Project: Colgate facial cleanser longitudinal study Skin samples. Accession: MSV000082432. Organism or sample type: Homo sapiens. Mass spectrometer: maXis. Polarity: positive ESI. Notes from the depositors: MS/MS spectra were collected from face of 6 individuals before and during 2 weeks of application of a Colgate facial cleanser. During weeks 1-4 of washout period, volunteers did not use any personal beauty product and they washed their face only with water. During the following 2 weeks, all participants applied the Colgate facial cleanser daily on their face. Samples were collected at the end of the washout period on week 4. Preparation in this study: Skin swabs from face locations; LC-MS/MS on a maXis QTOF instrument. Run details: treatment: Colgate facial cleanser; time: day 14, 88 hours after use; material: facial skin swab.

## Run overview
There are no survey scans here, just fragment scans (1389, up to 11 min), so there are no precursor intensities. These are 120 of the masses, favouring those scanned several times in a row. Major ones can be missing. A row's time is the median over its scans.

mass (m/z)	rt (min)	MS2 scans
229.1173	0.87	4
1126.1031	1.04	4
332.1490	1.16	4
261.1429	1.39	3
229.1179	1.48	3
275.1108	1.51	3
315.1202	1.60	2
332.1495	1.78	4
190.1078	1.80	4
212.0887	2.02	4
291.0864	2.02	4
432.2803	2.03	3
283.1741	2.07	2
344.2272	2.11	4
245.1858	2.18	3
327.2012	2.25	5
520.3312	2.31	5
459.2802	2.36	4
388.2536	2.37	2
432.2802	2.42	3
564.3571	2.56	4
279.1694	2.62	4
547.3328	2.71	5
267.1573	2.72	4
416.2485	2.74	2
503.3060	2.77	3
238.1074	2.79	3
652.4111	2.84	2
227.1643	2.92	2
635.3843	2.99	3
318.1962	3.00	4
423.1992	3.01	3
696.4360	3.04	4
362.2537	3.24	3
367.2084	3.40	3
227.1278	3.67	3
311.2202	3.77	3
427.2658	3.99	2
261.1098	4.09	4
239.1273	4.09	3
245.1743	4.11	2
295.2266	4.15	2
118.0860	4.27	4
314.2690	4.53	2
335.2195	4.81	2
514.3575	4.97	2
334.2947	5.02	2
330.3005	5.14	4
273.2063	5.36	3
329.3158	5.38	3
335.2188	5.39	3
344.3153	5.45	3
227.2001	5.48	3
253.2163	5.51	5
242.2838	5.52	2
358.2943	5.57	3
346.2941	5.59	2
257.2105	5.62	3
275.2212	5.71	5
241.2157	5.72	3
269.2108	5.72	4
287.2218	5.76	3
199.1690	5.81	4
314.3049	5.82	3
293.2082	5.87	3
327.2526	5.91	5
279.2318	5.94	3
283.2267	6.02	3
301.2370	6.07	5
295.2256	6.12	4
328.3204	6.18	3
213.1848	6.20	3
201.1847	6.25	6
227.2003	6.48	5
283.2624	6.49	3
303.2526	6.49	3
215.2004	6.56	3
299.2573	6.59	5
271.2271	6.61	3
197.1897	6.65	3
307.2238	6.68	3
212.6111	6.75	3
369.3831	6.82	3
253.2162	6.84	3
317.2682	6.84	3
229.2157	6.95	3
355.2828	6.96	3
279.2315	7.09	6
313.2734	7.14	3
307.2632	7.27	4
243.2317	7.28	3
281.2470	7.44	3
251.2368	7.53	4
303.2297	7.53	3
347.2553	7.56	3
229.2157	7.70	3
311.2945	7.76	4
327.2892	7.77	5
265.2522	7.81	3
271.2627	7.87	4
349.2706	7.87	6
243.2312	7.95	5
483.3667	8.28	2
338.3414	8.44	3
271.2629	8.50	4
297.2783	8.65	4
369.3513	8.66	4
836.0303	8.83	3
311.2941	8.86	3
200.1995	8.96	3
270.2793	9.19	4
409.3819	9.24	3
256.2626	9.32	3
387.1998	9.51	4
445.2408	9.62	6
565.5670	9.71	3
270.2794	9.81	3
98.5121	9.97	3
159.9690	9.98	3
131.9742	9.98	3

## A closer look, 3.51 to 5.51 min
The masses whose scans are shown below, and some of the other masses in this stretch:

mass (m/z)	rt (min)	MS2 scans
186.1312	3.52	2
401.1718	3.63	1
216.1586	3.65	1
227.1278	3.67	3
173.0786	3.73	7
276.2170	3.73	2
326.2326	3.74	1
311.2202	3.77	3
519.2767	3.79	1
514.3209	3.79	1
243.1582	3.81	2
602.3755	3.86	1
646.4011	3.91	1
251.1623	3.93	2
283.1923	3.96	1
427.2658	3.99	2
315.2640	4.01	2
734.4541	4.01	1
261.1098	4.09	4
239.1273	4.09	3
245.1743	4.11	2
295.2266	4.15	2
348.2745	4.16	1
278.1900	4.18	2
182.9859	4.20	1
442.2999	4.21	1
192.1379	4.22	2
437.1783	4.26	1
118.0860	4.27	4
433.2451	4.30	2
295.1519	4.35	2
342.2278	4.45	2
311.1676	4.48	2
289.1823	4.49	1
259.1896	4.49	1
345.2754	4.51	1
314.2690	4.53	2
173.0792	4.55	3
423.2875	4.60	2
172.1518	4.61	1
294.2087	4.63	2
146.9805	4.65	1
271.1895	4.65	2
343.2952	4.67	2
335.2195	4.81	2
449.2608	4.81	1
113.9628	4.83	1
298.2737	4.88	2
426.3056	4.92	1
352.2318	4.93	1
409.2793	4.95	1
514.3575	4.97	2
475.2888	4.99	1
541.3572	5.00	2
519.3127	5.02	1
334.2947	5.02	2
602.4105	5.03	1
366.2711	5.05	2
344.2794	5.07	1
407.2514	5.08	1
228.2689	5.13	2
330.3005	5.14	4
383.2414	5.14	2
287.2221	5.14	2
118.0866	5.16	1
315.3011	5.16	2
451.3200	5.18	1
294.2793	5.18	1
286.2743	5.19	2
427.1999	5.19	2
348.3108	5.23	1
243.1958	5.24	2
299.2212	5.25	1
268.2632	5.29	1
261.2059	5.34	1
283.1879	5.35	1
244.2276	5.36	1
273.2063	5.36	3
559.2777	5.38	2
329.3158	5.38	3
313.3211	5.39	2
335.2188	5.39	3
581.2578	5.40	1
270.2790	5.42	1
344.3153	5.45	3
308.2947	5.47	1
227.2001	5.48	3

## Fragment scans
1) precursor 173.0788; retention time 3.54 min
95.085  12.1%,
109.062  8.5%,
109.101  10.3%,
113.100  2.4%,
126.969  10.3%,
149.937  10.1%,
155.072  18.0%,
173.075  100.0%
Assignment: Precursor loses CH2O2 + H2O to 109.062.

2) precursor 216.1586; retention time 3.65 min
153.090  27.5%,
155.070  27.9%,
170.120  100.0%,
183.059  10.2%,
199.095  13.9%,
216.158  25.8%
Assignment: Composition C11H22NO3+; not identified further. Some main peaks are unassigned, so the spectrum may be mixed.

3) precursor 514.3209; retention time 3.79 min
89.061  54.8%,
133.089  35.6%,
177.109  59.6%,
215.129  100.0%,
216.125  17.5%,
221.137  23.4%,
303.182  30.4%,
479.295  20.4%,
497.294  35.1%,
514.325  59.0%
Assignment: Composition C23H48NO11+; not identified further. This scan alone may not settle the call.

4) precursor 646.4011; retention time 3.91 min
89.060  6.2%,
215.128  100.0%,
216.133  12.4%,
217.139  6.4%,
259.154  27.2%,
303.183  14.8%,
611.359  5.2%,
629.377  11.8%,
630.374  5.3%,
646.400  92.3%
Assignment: Fragment formulas: 259.154 C13H23O5+, 215.128 C11H19O4+. Likely formula C29H56O14 ([M+NH4]+, ion C29H60NO14+).
Possible structures for C29H56O14 [M+NH4]+ (probability): O=C(O)CCCCCCCC(=O)OCCOCCOCCOCCOCCOCCOCCOCCOCCOCCO (in silico) 0.18 | not listed 0.82

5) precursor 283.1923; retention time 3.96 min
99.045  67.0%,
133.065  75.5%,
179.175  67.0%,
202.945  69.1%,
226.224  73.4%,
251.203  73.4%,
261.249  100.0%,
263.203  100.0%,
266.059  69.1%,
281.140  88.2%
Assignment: Low-mass fragments fit 99.045 C5H7O2+.

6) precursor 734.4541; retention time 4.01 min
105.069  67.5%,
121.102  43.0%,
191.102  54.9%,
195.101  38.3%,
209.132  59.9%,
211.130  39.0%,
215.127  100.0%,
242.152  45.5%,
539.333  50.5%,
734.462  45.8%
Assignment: Low-mass fragments fit 121.102 C9H13+.

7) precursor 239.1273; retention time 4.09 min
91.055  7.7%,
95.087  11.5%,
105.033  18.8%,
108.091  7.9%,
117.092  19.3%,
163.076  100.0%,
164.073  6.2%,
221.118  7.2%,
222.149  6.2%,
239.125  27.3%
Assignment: Fragments: 163.076 C10H11O2+, 105.033 C7H5O+, 95.087 C7H11+, 91.055 C7H7+. Likely formula C13H18O4 ([M+H]+, ion C13H19O4+). Class: Benzene and substituted derivatives.

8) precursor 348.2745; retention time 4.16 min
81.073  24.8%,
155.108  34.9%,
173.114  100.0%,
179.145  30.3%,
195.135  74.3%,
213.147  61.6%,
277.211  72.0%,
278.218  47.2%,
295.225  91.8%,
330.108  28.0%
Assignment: Peaks explained: 295.225 C18H31O3+, 155.108 C9H15O2+. Likely formula C18H34O5 ([M+NH4]+, ion C18H38NO5+). Some main peaks are unassigned, so the spectrum may be mixed.

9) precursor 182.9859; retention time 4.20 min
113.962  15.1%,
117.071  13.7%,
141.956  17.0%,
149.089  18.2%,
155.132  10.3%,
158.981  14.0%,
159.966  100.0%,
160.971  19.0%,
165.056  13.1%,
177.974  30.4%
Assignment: Likely inorganic or metal-containing ion.

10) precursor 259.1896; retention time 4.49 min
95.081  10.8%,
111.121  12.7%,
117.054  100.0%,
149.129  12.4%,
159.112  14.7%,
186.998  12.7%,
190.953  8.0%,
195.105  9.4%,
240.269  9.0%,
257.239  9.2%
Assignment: Low-mass fragments fit 117.054 C5H9O3+.

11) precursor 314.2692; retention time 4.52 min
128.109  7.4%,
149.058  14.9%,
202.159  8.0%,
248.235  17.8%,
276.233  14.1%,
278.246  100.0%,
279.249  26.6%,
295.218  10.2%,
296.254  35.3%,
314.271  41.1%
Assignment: Fragment formulas: 278.246 C18H32NO+, 248.235 C17H30N+. Composition C18H36NO3+; not identified further.

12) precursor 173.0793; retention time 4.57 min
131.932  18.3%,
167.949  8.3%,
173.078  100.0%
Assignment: Ion formula probably C6H14NaO4+. This scan alone may not settle the call.

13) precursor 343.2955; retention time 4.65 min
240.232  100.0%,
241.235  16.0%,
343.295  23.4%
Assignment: Composition C19H39N2O3+; not identified further. Class: Carboxylic acids and derivatives.

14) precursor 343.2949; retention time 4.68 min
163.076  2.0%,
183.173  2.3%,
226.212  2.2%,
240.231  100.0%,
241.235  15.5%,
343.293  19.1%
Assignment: Composition C19H39N2O3+; not identified further. Class: Carboxylic acids and derivatives.

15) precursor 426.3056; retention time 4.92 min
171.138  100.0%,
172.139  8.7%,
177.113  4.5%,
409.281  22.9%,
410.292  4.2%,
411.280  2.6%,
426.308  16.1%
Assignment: Fragment formulas: 409.281 C20H41O8+, 171.138 C10H19O2+. Likely formula C20H40O8 ([M+NH4]+, ion C20H44NO8+). Class: Fatty Acyls.
Possible structures for C20H40O8 [M+NH4]+ (probability): CCCCCCCC(=O)OCCOCCOCCOCCOCCOCCO 0.32 | CCCCC(CC)C(=O)OCCOCCOCCOCCOCCOCCO 0.26 | not listed 0.42

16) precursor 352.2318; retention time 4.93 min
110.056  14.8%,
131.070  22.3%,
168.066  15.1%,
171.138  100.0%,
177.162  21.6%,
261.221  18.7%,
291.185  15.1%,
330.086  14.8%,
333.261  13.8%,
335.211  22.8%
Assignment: Ranked ion formulas (unconfirmed): C16H34NO7+, score 0.14.

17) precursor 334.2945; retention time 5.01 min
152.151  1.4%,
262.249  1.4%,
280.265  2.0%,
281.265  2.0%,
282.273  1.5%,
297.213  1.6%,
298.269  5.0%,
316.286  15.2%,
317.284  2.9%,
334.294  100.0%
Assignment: Fragment formulas: 316.286 C18H38NO3+, 280.265 C18H34NO+. Composition C18H40NO4+; not identified further.

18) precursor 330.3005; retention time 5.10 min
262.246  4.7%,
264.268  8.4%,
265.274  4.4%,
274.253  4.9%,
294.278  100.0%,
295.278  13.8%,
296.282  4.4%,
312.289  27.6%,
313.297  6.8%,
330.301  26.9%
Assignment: Fragments: 312.289 C19H38NO2+, 294.278 C19H36NO+, 264.268 C18H34N+. Likely formula C19H39NO3 ([M+H]+, ion C19H40NO3+).

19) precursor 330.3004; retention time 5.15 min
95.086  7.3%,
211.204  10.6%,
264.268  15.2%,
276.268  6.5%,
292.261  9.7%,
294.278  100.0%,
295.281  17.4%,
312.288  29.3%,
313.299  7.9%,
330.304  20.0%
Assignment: Likely formula C19H39NO3 ([M+H]+, ion C19H40NO3+).

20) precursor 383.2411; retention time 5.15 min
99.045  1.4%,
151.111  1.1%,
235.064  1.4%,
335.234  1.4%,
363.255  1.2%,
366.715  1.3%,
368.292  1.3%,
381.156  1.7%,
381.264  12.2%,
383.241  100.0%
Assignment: Low-mass fragments fit 99.045 C5H7O2+.

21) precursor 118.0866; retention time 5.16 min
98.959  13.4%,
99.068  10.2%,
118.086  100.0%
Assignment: Ion formula probably C5H12NO2+. This scan alone may not settle the call.

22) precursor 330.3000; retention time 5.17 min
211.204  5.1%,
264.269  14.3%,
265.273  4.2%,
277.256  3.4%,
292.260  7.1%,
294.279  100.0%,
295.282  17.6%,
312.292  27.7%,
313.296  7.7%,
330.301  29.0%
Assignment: Assigned product ions: 312.292 C19H38NO2+, 294.279 C19H36NO+, 264.269 C18H34N+, 211.204 C14H27O+. Likely formula C19H39NO3 ([M+H]+, ion C19H40NO3+).

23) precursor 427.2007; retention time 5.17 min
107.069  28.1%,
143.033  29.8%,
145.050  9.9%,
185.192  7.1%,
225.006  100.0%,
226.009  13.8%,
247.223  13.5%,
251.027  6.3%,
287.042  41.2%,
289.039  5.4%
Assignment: Fragments: 287.042 C8H15O9S+, 225.006 C6H9O7S+. Likely formula C18H34O9S ([M+H]+, ion C18H35O9S+). Class: Fatty Acyls.
Possible structures for C18H34O9S [M+H]+ (probability): CCCCCCCCCCOCCOCCOC(=O)CC(C(=O)O)S(=O)(=O)O (in silico) 0.09 | CCCCCCCCCCOCCOCCOC(=O)C(CC(=O)O)S(=O)(=O)O (in silico) 0.09 | not listed 0.82

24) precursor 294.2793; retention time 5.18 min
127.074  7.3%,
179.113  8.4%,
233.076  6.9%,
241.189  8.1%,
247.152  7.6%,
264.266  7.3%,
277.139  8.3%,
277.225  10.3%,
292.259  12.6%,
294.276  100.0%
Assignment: Ion formula probably C19H36NO+. This scan alone may not settle the call.

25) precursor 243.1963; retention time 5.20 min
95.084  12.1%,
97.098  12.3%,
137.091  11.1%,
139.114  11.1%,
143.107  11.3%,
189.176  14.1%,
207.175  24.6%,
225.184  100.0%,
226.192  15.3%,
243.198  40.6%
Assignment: Assigned product ions: 225.184 C14H25O2+, 207.175 C14H23O+, 143.107 C8H15O2+, 95.084 C7H11+. Likely formula C14H26O3 ([M+H]+, ion C14H27O3+).
Possible structures for C14H26O3 [M+H]+ (probability): 6-Ketomyristic acid, CCCCCCCCC(=O)CCCCC(=O)O 0.08 | 3-oxotetradecanoic acid, CCCCCCCCCCCC(=O)CC(=O)O 0.05 | 4-keto myristic acid, CCCCCCCCCCC(=O)CCC(=O)O 0.04 | not listed 0.83

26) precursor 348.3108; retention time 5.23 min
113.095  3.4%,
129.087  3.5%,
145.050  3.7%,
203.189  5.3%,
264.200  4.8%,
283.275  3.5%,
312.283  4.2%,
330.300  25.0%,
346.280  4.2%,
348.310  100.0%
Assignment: Fragment formulas: 330.300 C19H40NO3+, 113.095 C7H13O+. Ion formula probably C19H42NO4+.

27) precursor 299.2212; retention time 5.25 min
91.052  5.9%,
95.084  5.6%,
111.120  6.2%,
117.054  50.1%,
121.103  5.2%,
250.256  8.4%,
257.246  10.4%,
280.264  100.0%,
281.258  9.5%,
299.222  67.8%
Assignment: Ion formula probably C17H31O4+. This scan alone may not settle the call.

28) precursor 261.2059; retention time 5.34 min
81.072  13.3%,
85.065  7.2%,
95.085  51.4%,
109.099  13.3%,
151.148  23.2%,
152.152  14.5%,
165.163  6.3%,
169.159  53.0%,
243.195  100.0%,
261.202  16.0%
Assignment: Ion formula probably C14H29O4+. Another ion of the same compound would help confirm this.

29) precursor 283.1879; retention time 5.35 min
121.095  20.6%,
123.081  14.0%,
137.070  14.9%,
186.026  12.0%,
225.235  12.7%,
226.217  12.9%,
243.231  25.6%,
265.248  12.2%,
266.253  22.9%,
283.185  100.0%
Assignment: Composition C14H28NaO4+; not identified further. Another ion of the same compound would help confirm this.

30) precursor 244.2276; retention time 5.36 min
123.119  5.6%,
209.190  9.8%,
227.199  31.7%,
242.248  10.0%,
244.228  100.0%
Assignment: Fragment formulas: 227.199 C14H27O2+, 209.190 C14H25O+. Composition C14H30NO2+; not identified further.

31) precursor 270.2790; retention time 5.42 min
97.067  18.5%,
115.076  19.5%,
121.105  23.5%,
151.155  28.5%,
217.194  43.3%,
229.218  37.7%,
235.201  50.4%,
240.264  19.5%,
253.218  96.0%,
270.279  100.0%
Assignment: Ion formula probably C17H36NO+. This scan alone may not settle the call. Some main peaks are unassigned, so the spectrum may be mixed.

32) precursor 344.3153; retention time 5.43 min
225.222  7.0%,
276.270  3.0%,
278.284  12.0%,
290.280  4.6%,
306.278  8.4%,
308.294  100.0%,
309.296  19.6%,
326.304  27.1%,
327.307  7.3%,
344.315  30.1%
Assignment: Assigned ions: 326.304 C20H40NO2+, 308.294 C20H38NO+, 278.284 C19H36N+. Composition C20H42NO3+; not identified further.

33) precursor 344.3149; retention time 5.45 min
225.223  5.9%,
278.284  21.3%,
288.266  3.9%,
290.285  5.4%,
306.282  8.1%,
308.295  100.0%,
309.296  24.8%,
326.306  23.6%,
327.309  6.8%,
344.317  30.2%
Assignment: Assigned ions: 326.306 C20H40NO2+, 308.295 C20H38NO+, 290.285 C20H36N+, 278.284 C19H36N+. Likely formula C20H41NO3 ([M+H]+, ion C20H42NO3+).

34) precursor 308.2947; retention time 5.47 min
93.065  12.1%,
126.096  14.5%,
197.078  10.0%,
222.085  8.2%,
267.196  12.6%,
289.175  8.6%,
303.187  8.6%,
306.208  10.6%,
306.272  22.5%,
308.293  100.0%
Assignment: Ion formula probably C20H38NO+. This scan alone may not settle the call.

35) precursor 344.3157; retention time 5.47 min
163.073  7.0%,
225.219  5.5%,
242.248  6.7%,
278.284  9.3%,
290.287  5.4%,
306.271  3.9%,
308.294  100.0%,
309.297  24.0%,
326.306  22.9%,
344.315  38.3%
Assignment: Likely formula C20H41NO3 ([M+H]+, ion C20H42NO3+).

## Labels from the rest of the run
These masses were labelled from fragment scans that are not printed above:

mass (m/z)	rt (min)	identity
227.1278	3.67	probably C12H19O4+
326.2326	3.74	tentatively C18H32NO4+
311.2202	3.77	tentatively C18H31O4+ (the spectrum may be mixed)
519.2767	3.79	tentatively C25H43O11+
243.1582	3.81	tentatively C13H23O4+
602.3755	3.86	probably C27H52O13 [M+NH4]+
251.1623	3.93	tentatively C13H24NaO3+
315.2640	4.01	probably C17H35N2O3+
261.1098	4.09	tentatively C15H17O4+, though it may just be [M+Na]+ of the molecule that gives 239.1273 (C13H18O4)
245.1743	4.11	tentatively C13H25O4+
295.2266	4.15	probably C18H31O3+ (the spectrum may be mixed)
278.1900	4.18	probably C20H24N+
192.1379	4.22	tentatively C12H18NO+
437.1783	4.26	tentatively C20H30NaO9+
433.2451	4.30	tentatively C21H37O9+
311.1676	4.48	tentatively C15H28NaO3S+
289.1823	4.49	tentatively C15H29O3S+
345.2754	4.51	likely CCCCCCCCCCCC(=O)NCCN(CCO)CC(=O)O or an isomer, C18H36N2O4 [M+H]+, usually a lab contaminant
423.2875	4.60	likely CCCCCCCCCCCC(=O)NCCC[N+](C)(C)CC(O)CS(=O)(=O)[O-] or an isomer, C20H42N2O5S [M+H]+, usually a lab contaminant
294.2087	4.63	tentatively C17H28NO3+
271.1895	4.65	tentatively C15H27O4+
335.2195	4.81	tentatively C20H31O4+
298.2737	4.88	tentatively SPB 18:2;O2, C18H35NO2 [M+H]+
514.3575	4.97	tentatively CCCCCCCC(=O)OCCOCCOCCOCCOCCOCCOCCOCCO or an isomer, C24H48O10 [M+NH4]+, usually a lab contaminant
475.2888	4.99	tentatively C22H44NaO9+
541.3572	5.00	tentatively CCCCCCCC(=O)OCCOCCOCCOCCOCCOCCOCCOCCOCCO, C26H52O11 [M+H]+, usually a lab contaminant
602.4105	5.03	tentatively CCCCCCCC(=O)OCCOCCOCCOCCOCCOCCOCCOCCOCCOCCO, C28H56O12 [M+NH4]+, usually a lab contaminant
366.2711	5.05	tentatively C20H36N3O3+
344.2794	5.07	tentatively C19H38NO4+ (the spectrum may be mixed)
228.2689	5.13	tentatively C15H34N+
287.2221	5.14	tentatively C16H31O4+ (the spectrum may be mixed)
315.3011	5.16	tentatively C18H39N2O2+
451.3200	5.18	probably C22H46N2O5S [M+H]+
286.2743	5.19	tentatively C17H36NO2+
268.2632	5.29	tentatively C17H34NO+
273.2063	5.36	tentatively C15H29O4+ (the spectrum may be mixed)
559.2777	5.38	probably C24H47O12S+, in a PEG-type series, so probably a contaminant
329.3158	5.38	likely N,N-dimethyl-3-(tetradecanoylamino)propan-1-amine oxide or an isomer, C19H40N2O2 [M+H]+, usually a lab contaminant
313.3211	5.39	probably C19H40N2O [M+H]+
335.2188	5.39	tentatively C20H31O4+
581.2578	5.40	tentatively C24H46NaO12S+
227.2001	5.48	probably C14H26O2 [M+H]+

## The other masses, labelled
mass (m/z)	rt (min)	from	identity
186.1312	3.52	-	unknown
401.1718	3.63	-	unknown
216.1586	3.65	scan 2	probably C11H22NO3+ (the spectrum may be mixed)
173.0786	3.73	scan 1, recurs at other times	unknown (perhaps background, or a peak's tail)
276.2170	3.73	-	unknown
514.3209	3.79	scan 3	probably C23H48NO11+
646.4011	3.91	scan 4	probably C29H56O14 [M+NH4]+
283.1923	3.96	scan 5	unknown
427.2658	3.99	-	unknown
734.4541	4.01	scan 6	unknown
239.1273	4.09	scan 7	probably C13H18O4 [M+H]+
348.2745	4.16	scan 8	probably C18H34O5 [M+NH4]+ (the spectrum may be mixed)
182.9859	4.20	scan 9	probably an inorganic or metal-containing ion
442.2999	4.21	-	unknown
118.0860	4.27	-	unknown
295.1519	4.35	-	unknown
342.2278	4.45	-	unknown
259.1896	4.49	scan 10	unknown
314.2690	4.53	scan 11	C18H36NO3+
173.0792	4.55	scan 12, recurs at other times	tentatively C6H14NaO4+ (perhaps background, or a peak's tail)
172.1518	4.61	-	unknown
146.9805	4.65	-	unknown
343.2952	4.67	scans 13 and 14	C19H39N2O3+
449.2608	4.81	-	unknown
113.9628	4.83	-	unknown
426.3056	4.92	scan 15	probably C20H40O8 [M+NH4]+
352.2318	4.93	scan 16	unknown
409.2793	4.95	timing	probably [M+H]+ of the molecule that gives 426.3056 (C20H40O8)
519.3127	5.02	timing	probably [M+Na]+ of the molecule that gives 514.3575 (tentatively CCCCCCCC(=O)OCCOCCOCCOCCOCCOCCOCCOCCO or an isomer), usually a lab contaminant
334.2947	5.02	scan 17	C18H40NO4+
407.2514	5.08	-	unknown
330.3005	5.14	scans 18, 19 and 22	probably C19H39NO3 [M+H]+
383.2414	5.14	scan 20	unknown
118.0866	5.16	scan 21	tentatively C5H12NO2+
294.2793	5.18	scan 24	tentatively C19H36NO+
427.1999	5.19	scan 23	probably C18H34O9S [M+H]+, in a PEG-type series, so probably a contaminant
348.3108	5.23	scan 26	tentatively C19H42NO4+
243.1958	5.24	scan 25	probably C14H26O3 [M+H]+
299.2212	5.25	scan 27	tentatively C17H31O4+
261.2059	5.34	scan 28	tentatively C14H29O4+
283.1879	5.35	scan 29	probably C14H28NaO4+
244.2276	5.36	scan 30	C14H30NO2+
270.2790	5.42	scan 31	tentatively C17H36NO+ (the spectrum may be mixed)
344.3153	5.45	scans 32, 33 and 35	probably C20H41NO3 [M+H]+
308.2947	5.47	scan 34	tentatively C20H38NO+

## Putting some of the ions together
- At 4.92 min, 2 masses probably come from one molecule, C20H40O8: 426.3056 [M+NH4]+ and 409.2793 [M+H]+.
- At 4.97 min, 2 masses probably come from one molecule, tentatively CCCCCCCC(=O)OCCOCCOCCOCCOCCOCCOCCOCCO or an isomer (C24H48O10), usually a lab contaminant: 514.3575 [M+NH4]+ and 519.3127 [M+Na]+.